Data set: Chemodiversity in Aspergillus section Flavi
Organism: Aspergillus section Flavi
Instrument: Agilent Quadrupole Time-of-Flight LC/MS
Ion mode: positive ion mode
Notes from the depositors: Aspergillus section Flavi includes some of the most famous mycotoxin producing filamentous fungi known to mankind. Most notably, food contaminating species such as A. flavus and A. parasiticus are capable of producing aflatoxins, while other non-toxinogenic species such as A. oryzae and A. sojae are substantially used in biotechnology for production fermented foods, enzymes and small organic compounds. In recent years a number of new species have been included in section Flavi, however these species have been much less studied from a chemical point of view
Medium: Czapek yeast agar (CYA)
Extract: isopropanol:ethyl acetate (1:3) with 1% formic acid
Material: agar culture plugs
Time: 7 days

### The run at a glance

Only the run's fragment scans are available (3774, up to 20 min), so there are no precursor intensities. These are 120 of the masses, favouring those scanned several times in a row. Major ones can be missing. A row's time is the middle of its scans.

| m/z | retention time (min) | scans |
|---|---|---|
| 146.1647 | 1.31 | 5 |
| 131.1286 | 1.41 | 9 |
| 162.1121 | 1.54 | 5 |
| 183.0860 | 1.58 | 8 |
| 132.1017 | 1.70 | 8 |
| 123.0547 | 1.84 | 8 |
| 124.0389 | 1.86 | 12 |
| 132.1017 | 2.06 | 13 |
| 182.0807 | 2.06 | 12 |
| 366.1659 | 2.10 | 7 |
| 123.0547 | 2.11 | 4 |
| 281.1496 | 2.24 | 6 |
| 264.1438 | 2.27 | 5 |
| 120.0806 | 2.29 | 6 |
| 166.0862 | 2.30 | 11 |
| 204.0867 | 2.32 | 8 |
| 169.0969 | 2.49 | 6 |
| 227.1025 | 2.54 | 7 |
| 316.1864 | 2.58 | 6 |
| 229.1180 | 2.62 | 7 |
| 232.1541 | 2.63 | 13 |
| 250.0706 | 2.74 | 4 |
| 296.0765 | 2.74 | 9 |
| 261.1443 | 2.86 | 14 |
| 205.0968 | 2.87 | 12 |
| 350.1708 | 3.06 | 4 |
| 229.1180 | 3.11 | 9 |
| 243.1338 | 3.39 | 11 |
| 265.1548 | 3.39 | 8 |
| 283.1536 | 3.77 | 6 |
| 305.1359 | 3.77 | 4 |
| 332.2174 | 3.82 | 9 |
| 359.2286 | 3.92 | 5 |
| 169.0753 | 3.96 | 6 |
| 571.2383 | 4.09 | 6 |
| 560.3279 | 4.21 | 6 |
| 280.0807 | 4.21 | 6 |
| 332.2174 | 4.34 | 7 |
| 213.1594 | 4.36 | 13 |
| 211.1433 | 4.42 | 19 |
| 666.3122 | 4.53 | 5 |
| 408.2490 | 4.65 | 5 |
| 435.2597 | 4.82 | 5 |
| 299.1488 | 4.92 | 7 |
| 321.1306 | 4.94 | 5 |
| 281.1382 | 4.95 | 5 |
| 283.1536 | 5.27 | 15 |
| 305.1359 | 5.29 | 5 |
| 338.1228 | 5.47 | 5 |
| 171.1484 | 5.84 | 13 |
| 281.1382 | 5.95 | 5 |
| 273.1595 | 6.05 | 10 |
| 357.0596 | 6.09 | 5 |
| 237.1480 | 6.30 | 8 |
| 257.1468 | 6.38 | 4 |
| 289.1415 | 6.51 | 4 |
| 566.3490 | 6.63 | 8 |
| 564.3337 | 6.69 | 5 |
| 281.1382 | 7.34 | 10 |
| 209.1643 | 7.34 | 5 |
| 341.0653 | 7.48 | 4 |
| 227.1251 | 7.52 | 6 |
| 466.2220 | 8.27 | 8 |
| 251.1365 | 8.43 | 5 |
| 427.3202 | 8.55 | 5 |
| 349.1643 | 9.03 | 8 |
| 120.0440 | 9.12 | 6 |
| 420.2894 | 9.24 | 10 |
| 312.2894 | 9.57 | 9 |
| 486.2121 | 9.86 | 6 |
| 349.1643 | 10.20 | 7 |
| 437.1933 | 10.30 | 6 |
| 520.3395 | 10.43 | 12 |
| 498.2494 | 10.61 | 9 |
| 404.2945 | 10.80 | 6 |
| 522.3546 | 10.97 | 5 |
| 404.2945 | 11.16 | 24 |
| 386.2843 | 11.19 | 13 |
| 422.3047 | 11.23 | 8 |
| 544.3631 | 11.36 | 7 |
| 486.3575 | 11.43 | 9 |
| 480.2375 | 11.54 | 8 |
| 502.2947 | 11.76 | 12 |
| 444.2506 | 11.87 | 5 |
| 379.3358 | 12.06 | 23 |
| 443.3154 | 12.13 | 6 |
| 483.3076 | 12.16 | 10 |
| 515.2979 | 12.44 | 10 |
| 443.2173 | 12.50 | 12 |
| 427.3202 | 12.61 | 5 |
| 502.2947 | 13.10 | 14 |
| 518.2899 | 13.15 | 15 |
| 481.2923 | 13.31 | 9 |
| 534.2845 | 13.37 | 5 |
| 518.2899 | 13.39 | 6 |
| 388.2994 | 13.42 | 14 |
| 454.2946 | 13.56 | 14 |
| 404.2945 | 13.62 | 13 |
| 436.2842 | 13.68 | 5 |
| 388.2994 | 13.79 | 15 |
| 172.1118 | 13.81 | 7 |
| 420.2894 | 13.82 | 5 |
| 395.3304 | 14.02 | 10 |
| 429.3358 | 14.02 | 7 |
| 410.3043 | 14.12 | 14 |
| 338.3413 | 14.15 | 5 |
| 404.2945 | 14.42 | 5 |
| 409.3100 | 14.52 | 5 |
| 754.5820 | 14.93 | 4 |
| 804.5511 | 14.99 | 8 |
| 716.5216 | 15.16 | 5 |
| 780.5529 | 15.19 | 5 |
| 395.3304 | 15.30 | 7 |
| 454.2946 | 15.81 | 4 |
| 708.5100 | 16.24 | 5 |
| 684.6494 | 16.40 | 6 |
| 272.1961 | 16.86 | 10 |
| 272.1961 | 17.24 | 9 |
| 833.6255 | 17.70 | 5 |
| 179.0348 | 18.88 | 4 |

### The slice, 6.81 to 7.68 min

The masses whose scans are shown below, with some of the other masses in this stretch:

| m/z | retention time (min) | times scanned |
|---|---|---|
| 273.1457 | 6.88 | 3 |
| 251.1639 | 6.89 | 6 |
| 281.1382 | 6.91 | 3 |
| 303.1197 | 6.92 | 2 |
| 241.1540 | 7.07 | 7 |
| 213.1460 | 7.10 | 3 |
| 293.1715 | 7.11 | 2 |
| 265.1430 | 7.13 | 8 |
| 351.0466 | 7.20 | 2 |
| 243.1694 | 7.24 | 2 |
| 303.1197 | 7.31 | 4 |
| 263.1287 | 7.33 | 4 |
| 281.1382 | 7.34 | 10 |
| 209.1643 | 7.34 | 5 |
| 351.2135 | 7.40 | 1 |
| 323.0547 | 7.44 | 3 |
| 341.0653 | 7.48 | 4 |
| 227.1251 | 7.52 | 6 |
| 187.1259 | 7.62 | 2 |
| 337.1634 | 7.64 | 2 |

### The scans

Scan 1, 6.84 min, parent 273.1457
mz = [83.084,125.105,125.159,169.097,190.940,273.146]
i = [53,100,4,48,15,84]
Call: The ion is C15H22NaO3+. This ion alone may not settle the call. Some main peaks are unassigned, so the spectrum may be mixed.

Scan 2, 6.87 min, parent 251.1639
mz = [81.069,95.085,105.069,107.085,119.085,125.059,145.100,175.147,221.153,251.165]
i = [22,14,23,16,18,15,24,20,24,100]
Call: Ion C15H23O3+, likely [M+H]+ of C15H22O3; structure open. Confidence 0.91.
Assigned peaks: 81.069 C6H9+; 95.085 C7H11+; 105.069 C8H9+; 107.085 C8H11+; 119.085 C9H11+; 125.059 C7H9O2+; 145.100 C11H13+; 175.147 C13H19+ (C2H4O3 lost); 221.153 C14H21O2+ (CH2O lost); 251.165 C15H23O3+ (precursor)

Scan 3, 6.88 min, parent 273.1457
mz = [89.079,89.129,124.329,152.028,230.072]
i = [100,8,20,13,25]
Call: Comes out with scan 2, and together they fit one molecule, C15H22O3, as [M+H]+ there and [M+Na]+ here. That would make the ion C15H22NaO3+.

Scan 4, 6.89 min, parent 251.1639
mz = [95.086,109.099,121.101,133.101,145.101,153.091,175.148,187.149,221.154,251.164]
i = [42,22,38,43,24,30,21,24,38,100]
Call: Ion C15H23O3+, likely [M+H]+ of C15H22O3; structure open. Confidence 0.93.
Assigned peaks: 121.101 C9H13+; 133.101 C10H13+; 145.101 C11H13+; 153.091 C9H13O2+ (C6H10O lost); 175.148 C13H19+ (C2H4O3 lost); 187.149 C14H19+ (CH2O2 + H2O lost); 221.154 C14H21O2+ (CH2O lost); 251.164 C15H23O3+ (precursor)

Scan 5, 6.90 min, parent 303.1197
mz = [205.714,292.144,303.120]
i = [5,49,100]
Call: Best ion formula, uncertain: C15H20NaO5+. This scan alone may not settle the call.

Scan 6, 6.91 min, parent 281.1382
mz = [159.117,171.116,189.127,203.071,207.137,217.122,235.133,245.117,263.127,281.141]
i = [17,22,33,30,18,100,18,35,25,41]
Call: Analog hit: Lactucin | C=C1C(=O)OC2C3C(CO)=CC(=O)C3=C(C)CC(O)C12 | [M+H]+ | delta +4.0313 | +H4. 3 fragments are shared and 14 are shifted. That gives C15H20O5 ([M+H]+). Treat the relationship as a lead only.
Assigned peaks: 159.117 C12H15+; 171.116 C13H15+; 189.127 C13H17O+ (C2H4O4 lost); 207.137 C13H19O2+ (C2H2O3 lost); 217.122 C14H17O2+ (CH2O2 + H2O lost); 235.133 C14H19O3+ (CH2O2 lost); 245.117 C15H17O3+ (2 H2O lost); 263.127 C15H19O4+ (H2O lost); 281.141 C15H21O5+ (precursor)

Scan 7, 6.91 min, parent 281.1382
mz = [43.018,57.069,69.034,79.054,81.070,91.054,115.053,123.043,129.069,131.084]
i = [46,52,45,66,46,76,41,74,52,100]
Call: Ion C15H21O5+, likely [M+H]+ of C15H20O5; structure open. Confidence 0.76.
Assigned peaks: 43.018 C2H3O+; 57.069 C4H9+; 69.034 C4H5O+; 79.054 C6H7+; 81.070 C6H9+; 91.054 C7H7+; 115.053 C9H7+; 123.043 C7H7O2+; 129.069 C10H9+; 131.084 C10H11+
Ranked candidates for C15H20O5 [M+H]+: Artemisitene, C=C1C(=O)OC2OC3(C)CCC4C(C)CCC1C24OO3 0.14; other 0.86

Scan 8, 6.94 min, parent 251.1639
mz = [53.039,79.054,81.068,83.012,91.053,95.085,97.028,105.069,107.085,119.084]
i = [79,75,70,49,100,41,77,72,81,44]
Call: The ion is C15H23O3+. Confidence 1.00.
Assigned peaks: 53.039 C4H5+; 79.054 C6H7+; 83.012 C4H3O2+; 91.053 C7H7+; 95.085 C7H11+; 97.028 C5H5O2+; 105.069 C8H9+; 107.085 C8H11+

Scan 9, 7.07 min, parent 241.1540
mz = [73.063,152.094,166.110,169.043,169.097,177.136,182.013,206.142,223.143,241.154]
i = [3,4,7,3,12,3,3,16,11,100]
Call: Best ion formula, uncertain: C12H21N2O3+. Confidence 0.80.
Assigned peaks: 152.094 C8H12N2O+•; 166.110 C9H14N2O+•; 169.097 C8H13N2O2+ (C4H8O lost); 206.142 C12H18N2O+•; 223.143 C12H19N2O2+ (H2O lost); 241.154 C12H21N2O3+ (precursor)
Ranked candidates for C12H20N2O3 [M+H]+: Neohydroxyaspergillic Acid, CC(C)Cc1ncc(C(O)C(C)C)n(O)c1=O 0.35; CCC(C)(O)c1cnc(CC(C)C)c(=O)n1O 0.13; other 0.52

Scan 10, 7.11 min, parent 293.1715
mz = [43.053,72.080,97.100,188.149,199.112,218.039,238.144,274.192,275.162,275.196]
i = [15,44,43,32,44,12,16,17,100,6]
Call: Best ion formula, uncertain: C15H26NaO4+.

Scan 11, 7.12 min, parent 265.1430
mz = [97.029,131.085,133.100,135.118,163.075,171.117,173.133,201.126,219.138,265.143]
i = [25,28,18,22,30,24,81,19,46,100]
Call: The ion is C15H21O4+. Confidence 1.00.
Assigned peaks: 97.029 C5H5O2+; 131.085 C10H11+; 133.100 C10H13+; 163.075 C10H11O2+; 171.117 C13H15+ (C2H6O4 lost); 173.133 C13H17+ (C2H4O4 lost); 219.138 C14H19O2+ (CH2O2 lost); 265.143 C15H21O4+ (precursor)

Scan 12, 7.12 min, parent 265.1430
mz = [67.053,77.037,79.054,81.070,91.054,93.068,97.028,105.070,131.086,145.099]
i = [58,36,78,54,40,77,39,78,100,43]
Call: Ion C15H21O4+, likely [M+H]+ of C15H20O4; structure open. Confidence 0.76.
Assigned peaks: 67.053 C5H7+; 79.054 C6H7+; 81.070 C6H9+; 91.054 C7H7+; 97.028 C5H5O2+; 105.070 C8H9+; 131.086 C10H11+
Ranked candidates: C=C1C(=O)OCC1CC=C(C)CC1CC(C)C(=O)O1 as [M+H]+ 0.43; Hymenoxon, C=C1C(=O)OC2CC(C)C3CC(O)OC(O)C3(C)CC12 as [M+H-H2O]+ 0.04; other 0.53

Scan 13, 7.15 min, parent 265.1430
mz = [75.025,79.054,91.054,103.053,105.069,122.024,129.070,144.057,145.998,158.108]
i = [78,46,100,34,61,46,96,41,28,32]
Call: The ion is C15H21O4+. Confidence 1.00.
Assigned peaks: 79.054 C6H7+; 91.054 C7H7+; 105.069 C8H9+; 129.070 C10H9+; 144.057 C10H8O+•; 158.108 C12H14+•

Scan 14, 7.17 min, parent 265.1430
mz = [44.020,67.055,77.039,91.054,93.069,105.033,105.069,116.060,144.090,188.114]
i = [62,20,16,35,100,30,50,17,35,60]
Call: The ion is C15H21O4+. Confidence 0.98.
Assigned peaks: 67.055 C5H7+; 77.039 C6H5+; 91.054 C7H7+; 93.069 C7H9+; 105.033 C7H5O+; 105.069 C8H9+

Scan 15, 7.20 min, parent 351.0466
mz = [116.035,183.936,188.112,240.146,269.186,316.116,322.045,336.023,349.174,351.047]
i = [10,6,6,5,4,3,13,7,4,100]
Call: The ion is C17H12NaO7+.

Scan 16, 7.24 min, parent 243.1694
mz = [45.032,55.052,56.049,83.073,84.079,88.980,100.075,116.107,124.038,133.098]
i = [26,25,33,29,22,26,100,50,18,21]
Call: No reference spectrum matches. Ranked ion formulas (unconfirmed): C12H23N2O3+, score 0.24. Low-mass fragments fit 116.107 C6H14NO+, 56.049 C3H6N+.

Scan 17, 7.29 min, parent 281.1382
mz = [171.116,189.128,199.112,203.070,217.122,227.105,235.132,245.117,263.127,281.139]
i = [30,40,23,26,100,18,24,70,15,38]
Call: Ion C15H21O5+, likely [M+H]+ of C15H20O5; structure open. Confidence 0.93. Class: Prenol lipids.
Assigned peaks: 171.116 C13H15+; 189.128 C13H17O+ (C2H4O4 lost); 199.112 C14H15O+; 203.070 C12H11O3+; 217.122 C14H17O2+ (CH2O2 + H2O lost); 227.105 C15H15O2+ (3 H2O lost); 235.132 C14H19O3+ (CH2O2 lost); 245.117 C15H17O3+ (2 H2O lost); 263.127 C15H19O4+ (H2O lost); 281.139 C15H21O5+ (precursor)
Ranked candidates for C15H20O5 [M+H]+: Koningic acid, CC(C)C1CCC2(CO2)C2C(=O)OCC(C(=O)O)=CC12 0.46; CC(C)C1CCC2=C(C(=O)OC2)C1C=C(CO)C(=O)O 0.30; Flakinin A, CC(C)C1C(O)C2OC(=O)C3CC4OC(=O)C1C4C32C 0.04; other 0.20

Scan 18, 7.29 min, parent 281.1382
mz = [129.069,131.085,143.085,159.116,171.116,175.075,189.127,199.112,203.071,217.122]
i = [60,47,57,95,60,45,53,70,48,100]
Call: Ion C15H21O5+, likely [M+H]+ of C15H20O5; structure open. Confidence 0.91. Class: Prenol lipids.
Assigned peaks: 129.069 C10H9+; 131.085 C10H11+; 143.085 C11H11+; 159.116 C12H15+; 171.116 C13H15+; 175.075 C11H11O2+; 189.127 C13H17O+ (C2H4O4 lost); 199.112 C14H15O+; 203.071 C12H11O3+; 217.122 C14H17O2+ (CH2O2 + H2O lost)
Ranked candidates for C15H20O5 [M+H]+: Koningic acid, CC(C)C1CCC2(CO2)C2C(=O)OCC(C(=O)O)=CC12 0.25; CC(C)C1CCC2=C(C(=O)OC2)C1C=C(CO)C(=O)O 0.15; aspergilloid C, CC(C)C1CCC(C(=O)O)C2C(=O)CC(C(=O)O)=CC12 0.05; other 0.55

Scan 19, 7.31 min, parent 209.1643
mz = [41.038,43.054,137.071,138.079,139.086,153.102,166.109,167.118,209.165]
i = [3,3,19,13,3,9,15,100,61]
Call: Ion C12H21N2O+, likely [M+H]+ of C12H20N2O; structure open. Confidence 0.98.
Assigned peaks: 137.071 C7H9N2O+ (C5H12 lost); 138.079 C7H10N2O+•; 153.102 C8H13N2O+ (C4H8 lost); 166.109 C9H14N2O+•; 167.118 C9H15N2O+ (C3H6 lost); 209.165 C12H21N2O+ (precursor)
Ranked candidates for C12H20N2O [M+H]+: Deoxyaspergillic acid, CCC(C)c1cnc(CC(C)C)c(=O)[nH]1 0.33; Flavacol, CC(C)Cc1cnc(CC(C)C)c(=O)[nH]1 0.19; 3,6-Di-sec-butyl-2(1H)-pyrazinone, CCC(C)c1cnc(C(C)CC)c(=O)[nH]1 0.05; other 0.43

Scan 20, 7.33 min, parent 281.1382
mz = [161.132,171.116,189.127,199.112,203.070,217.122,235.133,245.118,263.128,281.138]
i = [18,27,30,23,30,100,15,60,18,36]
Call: Ion C15H21O5+, likely [M+H]+ of C15H20O5; structure open. Confidence 0.94. Class: Prenol lipids.
Assigned peaks: 161.132 C12H17+; 171.116 C13H15+; 189.127 C13H17O+ (C2H4O4 lost); 199.112 C14H15O+; 203.070 C12H11O3+; 217.122 C14H17O2+ (CH2O2 + H2O lost); 235.133 C14H19O3+ (CH2O2 lost); 245.118 C15H17O3+ (2 H2O lost); 263.128 C15H19O4+ (H2O lost); 281.138 C15H21O5+ (precursor)
Ranked candidates for C15H20O5 [M+H]+: Koningic acid, CC(C)C1CCC2(CO2)C2C(=O)OCC(C(=O)O)=CC12 0.46; CC(C)C1CCC2=C(C(=O)OC2)C1C=C(CO)C(=O)O 0.30; Flakinin A, CC(C)C1C(O)C2OC(=O)C3CC4OC(=O)C1C4C32C 0.04; other 0.20

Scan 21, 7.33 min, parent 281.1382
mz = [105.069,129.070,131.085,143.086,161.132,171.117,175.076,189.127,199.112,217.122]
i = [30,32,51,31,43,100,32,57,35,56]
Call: Ion C15H21O5+, likely [M+H]+ of C15H20O5; structure open. Confidence 0.93. Class: Prenol lipids.
Assigned peaks: 105.069 C8H9+; 129.070 C10H9+; 131.085 C10H11+; 143.086 C11H11+; 161.132 C12H17+; 171.117 C13H15+; 175.076 C11H11O2+; 189.127 C13H17O+ (C2H4O4 lost); 199.112 C14H15O+; 217.122 C14H17O2+ (CH2O2 + H2O lost)
Ranked candidates for C15H20O5 [M+H]+: Koningic acid, CC(C)C1CCC2(CO2)C2C(=O)OCC(C(=O)O)=CC12 0.25; CC(C)C1CCC2=C(C(=O)OC2)C1C=C(CO)C(=O)O 0.15; aspergilloid C, CC(C)C1CCC(C(=O)O)C2C(=O)CC(C(=O)O)=CC12 0.05; other 0.55

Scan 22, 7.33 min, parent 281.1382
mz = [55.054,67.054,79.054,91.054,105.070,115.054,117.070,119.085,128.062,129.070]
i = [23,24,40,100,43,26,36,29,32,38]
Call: Ion C15H21O5+, likely [M+H]+ of C15H20O5; structure open. Confidence 0.96. Class: Prenol lipids.
Assigned peaks: 55.054 C4H7+; 67.054 C5H7+; 79.054 C6H7+; 91.054 C7H7+; 105.070 C8H9+; 115.054 C9H7+; 117.070 C9H9+; 119.085 C9H11+; 128.062 C10H8+•; 129.070 C10H9+
Ranked candidates for C15H20O5 [M+H]+: Artemisitene, C=C1C(=O)OC2OC3(C)CCC4C(C)CCC1C24OO3 0.35; other 0.65

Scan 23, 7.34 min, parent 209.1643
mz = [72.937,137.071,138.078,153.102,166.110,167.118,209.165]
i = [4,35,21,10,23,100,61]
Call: Ion C12H21N2O+, likely [M+H]+ of C12H20N2O; structure open. Confidence 0.98.
Assigned peaks: 137.071 C7H9N2O+ (C5H12 lost); 138.078 C7H10N2O+•; 153.102 C8H13N2O+ (C4H8 lost); 166.110 C9H14N2O+•; 167.118 C9H15N2O+ (C3H6 lost); 209.165 C12H21N2O+ (precursor)
Ranked candidates for C12H20N2O [M+H]+: Deoxyaspergillic acid, CCC(C)c1cnc(CC(C)C)c(=O)[nH]1 0.33; Flavacol, CC(C)Cc1cnc(CC(C)C)c(=O)[nH]1 0.19; 3,6-Di-sec-butyl-2(1H)-pyrazinone, CCC(C)c1cnc(C(C)CC)c(=O)[nH]1 0.05; other 0.43

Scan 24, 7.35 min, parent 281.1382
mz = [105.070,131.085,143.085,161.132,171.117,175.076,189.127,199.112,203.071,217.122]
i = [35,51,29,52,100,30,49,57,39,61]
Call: Ion C15H21O5+, likely [M+H]+ of C15H20O5; structure open. Confidence 0.93. Class: Prenol lipids.
Assigned peaks: 105.070 C8H9+; 131.085 C10H11+; 143.085 C11H11+; 161.132 C12H17+; 171.117 C13H15+; 175.076 C11H11O2+; 189.127 C13H17O+ (C2H4O4 lost); 199.112 C14H15O+; 203.071 C12H11O3+; 217.122 C14H17O2+ (CH2O2 + H2O lost)
Ranked candidates for C15H20O5 [M+H]+: Koningic acid, CC(C)C1CCC2(CO2)C2C(=O)OCC(C(=O)O)=CC12 0.25; CC(C)C1CCC2=C(C(=O)OC2)C1C=C(CO)C(=O)O 0.15; aspergilloid C, CC(C)C1CCC(C(=O)O)C2C(=O)CC(C(=O)O)=CC12 0.05; other 0.55

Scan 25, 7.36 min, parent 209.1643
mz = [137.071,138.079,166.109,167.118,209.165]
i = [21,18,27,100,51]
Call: Ion C12H21N2O+, likely [M+H]+ of C12H20N2O; structure open. Confidence 0.98.
Assigned peaks: 137.071 C7H9N2O+ (C5H12 lost); 138.079 C7H10N2O+•; 166.109 C9H14N2O+•; 167.118 C9H15N2O+ (C3H6 lost); 209.165 C12H21N2O+ (precursor)
Ranked candidates for C12H20N2O [M+H]+: Deoxyaspergillic acid, CCC(C)c1cnc(CC(C)C)c(=O)[nH]1 0.33; Flavacol, CC(C)Cc1cnc(CC(C)C)c(=O)[nH]1 0.19; 3,6-Di-sec-butyl-2(1H)-pyrazinone, CCC(C)c1cnc(C(C)CC)c(=O)[nH]1 0.05; other 0.43

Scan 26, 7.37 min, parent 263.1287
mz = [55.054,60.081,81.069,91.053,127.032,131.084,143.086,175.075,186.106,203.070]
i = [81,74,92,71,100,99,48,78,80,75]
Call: Best ion formula, uncertain: C15H19O4+. This scan alone may not settle the call.

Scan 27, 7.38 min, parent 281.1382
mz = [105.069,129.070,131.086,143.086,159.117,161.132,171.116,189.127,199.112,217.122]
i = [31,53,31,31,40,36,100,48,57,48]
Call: Ion C15H21O5+, likely [M+H]+ of C15H20O5; structure open. Confidence 0.92. Class: Prenol lipids.
Assigned peaks: 105.069 C8H9+; 129.070 C10H9+; 131.086 C10H11+; 143.086 C11H11+; 159.117 C12H15+; 161.132 C12H17+; 171.116 C13H15+; 189.127 C13H17O+ (C2H4O4 lost); 199.112 C14H15O+; 217.122 C14H17O2+ (CH2O2 + H2O lost)
Ranked candidates for C15H20O5 [M+H]+: Koningic acid, CC(C)C1CCC2(CO2)C2C(=O)OCC(C(=O)O)=CC12 0.25; CC(C)C1CCC2=C(C(=O)OC2)C1C=C(CO)C(=O)O 0.15; aspergilloid C, CC(C)C1CCC(C(=O)O)C2C(=O)CC(C(=O)O)=CC12 0.05; other 0.55

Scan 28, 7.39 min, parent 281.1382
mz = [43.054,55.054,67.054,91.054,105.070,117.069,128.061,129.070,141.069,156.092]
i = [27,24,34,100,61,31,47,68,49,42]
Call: Ion C15H21O5+, likely [M+H]+ of C15H20O5; structure open. Confidence 0.95. Class: Prenol lipids.
Assigned peaks: 43.054 C3H7+; 55.054 C4H7+; 67.054 C5H7+; 91.054 C7H7+; 105.070 C8H9+; 117.069 C9H9+; 128.061 C10H8+•; 129.070 C10H9+; 141.069 C11H9+; 156.092 C12H12+•
Ranked candidates for C15H20O5 [M+H]+: Artemisitene, C=C1C(=O)OC2OC3(C)CCC4C(C)CCC1C24OO3 0.35; other 0.65

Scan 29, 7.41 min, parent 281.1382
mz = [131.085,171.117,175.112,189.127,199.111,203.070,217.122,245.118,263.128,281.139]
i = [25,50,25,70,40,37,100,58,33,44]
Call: Ion C15H21O5+, likely [M+H]+ of C15H20O5; structure open. Confidence 0.91. Class: Prenol lipids.
Assigned peaks: 131.085 C10H11+; 171.117 C13H15+; 175.112 C12H15O+; 189.127 C13H17O+ (C2H4O4 lost); 199.111 C14H15O+; 203.070 C12H11O3+; 217.122 C14H17O2+ (CH2O2 + H2O lost); 245.118 C15H17O3+ (2 H2O lost); 263.128 C15H19O4+ (H2O lost); 281.139 C15H21O5+ (precursor)
Ranked candidates for C15H20O5 [M+H]+: Koningic acid, CC(C)C1CCC2(CO2)C2C(=O)OCC(C(=O)O)=CC12 0.46; CC(C)C1CCC2=C(C(=O)OC2)C1C=C(CO)C(=O)O 0.30; Flakinin A, CC(C)C1C(O)C2OC(=O)C3CC4OC(=O)C1C4C32C 0.04; other 0.20

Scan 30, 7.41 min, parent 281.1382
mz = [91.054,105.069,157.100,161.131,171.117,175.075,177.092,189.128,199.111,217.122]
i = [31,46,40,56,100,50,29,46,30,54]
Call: Ion C15H21O5+, likely [M+H]+ of C15H20O5; structure open. Confidence 0.91. Class: Prenol lipids.
Assigned peaks: 91.054 C7H7+; 105.069 C8H9+; 157.100 C12H13+; 161.131 C12H17+; 171.117 C13H15+; 175.075 C11H11O2+; 189.128 C13H17O+ (C2H4O4 lost); 199.111 C14H15O+; 217.122 C14H17O2+ (CH2O2 + H2O lost)
Ranked candidates for C15H20O5 [M+H]+: Koningic acid, CC(C)C1CCC2(CO2)C2C(=O)OCC(C(=O)O)=CC12 0.25; CC(C)C1CCC2=C(C(=O)OC2)C1C=C(CO)C(=O)O 0.15; aspergilloid C, CC(C)C1CCC(C(=O)O)C2C(=O)CC(C(=O)O)=CC12 0.05; other 0.55

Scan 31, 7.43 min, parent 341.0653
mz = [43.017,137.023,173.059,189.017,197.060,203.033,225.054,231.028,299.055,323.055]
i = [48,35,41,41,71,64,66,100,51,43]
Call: The ion is C18H13O7+. Confidence 1.00.
Assigned peaks: 43.017 C2H3O+; 137.023 C7H5O3+; 173.059 C11H9O2+; 197.060 C13H9O2+; 203.033 C11H7O4+; 225.054 C14H9O3+; 231.028 C12H7O5+; 299.055 C16H11O6+ (C2H2O lost); 323.055 C18H11O6+ (H2O lost)

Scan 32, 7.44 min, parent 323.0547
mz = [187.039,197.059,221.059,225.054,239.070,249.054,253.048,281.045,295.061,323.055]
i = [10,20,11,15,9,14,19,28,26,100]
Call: The ion is C18H11O6+. Confidence 1.00.
Assigned peaks: 187.039 C11H7O3+; 221.059 C15H9O2+; 225.054 C14H9O3+ (C4H2O3 lost); 239.070 C15H11O3+ (C3O3 lost); 249.054 C16H9O3+ (C2H2O3 lost); 253.048 C15H9O4+ (C3H2O2 lost); 281.045 C16H9O5+ (C2H2O lost); 295.061 C17H11O5+ (CO lost); 323.055 C18H11O6+ (precursor)

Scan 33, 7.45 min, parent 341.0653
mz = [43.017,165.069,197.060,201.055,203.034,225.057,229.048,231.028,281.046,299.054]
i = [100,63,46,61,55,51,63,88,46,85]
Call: Ion C18H13O7+, likely [M+H]+ of C18H12O7; structure open. Confidence 0.96.
Assigned peaks: 43.017 C2H3O+; 165.069 C13H9+; 197.060 C13H9O2+; 201.055 C12H9O3+; 203.034 C11H7O4+; 229.048 C13H9O4+; 231.028 C12H7O5+; 299.054 C16H11O6+ (C2H2O lost)

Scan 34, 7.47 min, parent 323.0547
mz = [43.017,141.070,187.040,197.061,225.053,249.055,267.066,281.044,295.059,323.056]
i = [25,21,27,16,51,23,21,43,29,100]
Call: Comes out with scan 33, and together they fit one molecule, C18H12O7, as [M+H]+ there and [M+H-H2O]+ here. That would make the ion C18H11O6+.
Assigned peaks: 43.017 C2H3O+; 225.053 C14H9O3+ (C4H2O3 lost); 249.055 C16H9O3+ (C2H2O3 lost); 267.066 C16H11O4+ (C2O2 lost); 281.044 C16H9O5+ (C2H2O lost); 295.059 C17H11O5+ (CO lost); 323.056 C18H11O6+ (precursor)
Ranked candidates for C18H10O6 [M+H]+: 1,3,8,11-tetrahydroxytetracene-5,12-dione, O=C1c2cc(O)cc(O)c2C(=O)c2c1cc1cc(O)ccc1c2O 0.19; other 0.81

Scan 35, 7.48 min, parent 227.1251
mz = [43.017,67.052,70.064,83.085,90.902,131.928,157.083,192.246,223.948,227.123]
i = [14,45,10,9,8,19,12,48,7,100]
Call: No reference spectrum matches. Formula: undetermined. Low-mass fragments fit 83.085 C6H11+, 70.064 C4H8N+, 43.017 C2H3O+.

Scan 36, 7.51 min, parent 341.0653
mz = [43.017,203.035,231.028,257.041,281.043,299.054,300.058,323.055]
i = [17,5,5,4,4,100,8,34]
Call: Ion C18H13O7+, likely [M+H]+ of C18H12O7; structure open. Confidence 0.95.
Assigned peaks: 43.017 C2H3O+; 231.028 C12H7O5+; 299.054 C16H11O6+ (C2H2O lost); 323.055 C18H11O6+ (H2O lost)
Ranked candidates for C18H12O7 [M+H]+: Versicolorin B, O=C1c2cc(O)cc(O)c2C(=O)c2c1cc1c(c2O)C2CCOC2O1 0.26; other 0.74

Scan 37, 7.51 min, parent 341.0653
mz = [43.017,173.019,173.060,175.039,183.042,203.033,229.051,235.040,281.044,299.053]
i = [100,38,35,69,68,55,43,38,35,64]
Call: Ion C18H13O7+, likely [M+H]+ of C18H12O7; structure open. Confidence 0.92.
Assigned peaks: 43.017 C2H3O+; 173.060 C11H9O2+; 175.039 C10H7O3+; 203.033 C11H7O4+; 281.044 C16H9O5+ (C2H4O2 lost); 299.053 C16H11O6+ (C2H2O lost)

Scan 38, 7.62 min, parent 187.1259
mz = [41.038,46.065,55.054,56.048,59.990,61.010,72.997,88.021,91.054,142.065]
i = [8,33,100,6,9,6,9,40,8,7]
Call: Ion C9H19N2S+, likely [M+H]+ of C9H18N2S; structure open. Confidence 0.93.
Assigned peaks: 41.038 C3H5+; 46.065 C2H8N+; 55.054 C4H7+; 59.990 CH2NS+; 61.010 C2H5S+; 88.021 C3H6NS+ (C6H13N lost); 91.054 C7H7+
Ranked candidates for C9H18N2S [M+H]+: 3-cyclohexyl-1,1-dimethylthiourea, CN(C)C(=S)NC1CCCCC1 0.24; other 0.76

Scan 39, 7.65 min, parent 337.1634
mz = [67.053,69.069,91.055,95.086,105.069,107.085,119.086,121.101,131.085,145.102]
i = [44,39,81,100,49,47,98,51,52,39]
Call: Best ion formula, uncertain: C18H25O6+. This scan alone may not settle the call. Confidence 0.75.
Assigned peaks: 69.069 C5H9+; 91.055 C7H7+; 95.086 C7H11+; 105.069 C8H9+; 107.085 C8H11+; 119.086 C9H11+; 121.101 C9H13+; 131.085 C10H11+; 145.102 C11H13+

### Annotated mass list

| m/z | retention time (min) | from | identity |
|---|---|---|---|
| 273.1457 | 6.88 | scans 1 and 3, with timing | probably [M+Na]+ of the molecule that gives 251.1639 (C15H22O3) |
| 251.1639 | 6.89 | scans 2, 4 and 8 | probably C15H22O3 [M+H]+ |
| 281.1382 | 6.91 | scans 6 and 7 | probably C15H20O5 [M+H]+ |
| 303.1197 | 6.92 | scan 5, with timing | probably [M+Na]+ of the molecule that gives 281.1382 (C15H20O5) |
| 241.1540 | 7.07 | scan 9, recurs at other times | tentatively C12H21N2O3+ (perhaps background, or a peak's tail) |
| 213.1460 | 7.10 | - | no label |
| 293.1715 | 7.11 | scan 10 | tentatively C15H26NaO4+ |
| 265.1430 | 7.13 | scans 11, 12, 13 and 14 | probably C15H20O4 [M+H]+ |
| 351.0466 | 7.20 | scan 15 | probably C17H12NaO7+ |
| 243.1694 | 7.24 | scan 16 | no label |
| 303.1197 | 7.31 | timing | probably [M+Na]+ of the molecule that gives 281.1382 (C15H20O5) |
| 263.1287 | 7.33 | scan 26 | tentatively C15H19O4+ |
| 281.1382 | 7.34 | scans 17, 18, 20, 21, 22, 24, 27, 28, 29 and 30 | probably C15H20O5 [M+H]+ |
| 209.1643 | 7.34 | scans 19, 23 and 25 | probably C12H20N2O [M+H]+ |
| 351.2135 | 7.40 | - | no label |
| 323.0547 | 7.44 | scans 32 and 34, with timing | probably [M+H-H2O]+ of the molecule that gives 341.0653 (C18H12O7) |
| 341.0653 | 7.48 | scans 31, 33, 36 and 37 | probably C18H12O7 [M+H]+ |
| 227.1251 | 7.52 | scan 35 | no label |
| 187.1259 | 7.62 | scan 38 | probably C9H18N2S [M+H]+ |
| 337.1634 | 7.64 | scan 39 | tentatively C18H25O6+ |

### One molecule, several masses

- At 6.89 min, 2 masses probably come from one molecule, C15H22O3: 251.1639 [M+H]+ and 273.1457 [M+Na]+.
- At 6.91 min, 2 masses probably come from one molecule, C15H20O5: 281.1382 [M+H]+ and 303.1197 [M+Na]+.
- At 7.34 min, 2 masses probably come from one molecule, C15H20O5: 281.1382 [M+H]+ and 303.1197 [M+Na]+.
- At 7.48 min, 2 masses probably come from one molecule, C18H12O7: 341.0653 [M+H]+ and 323.0547 [M+H-H2O]+.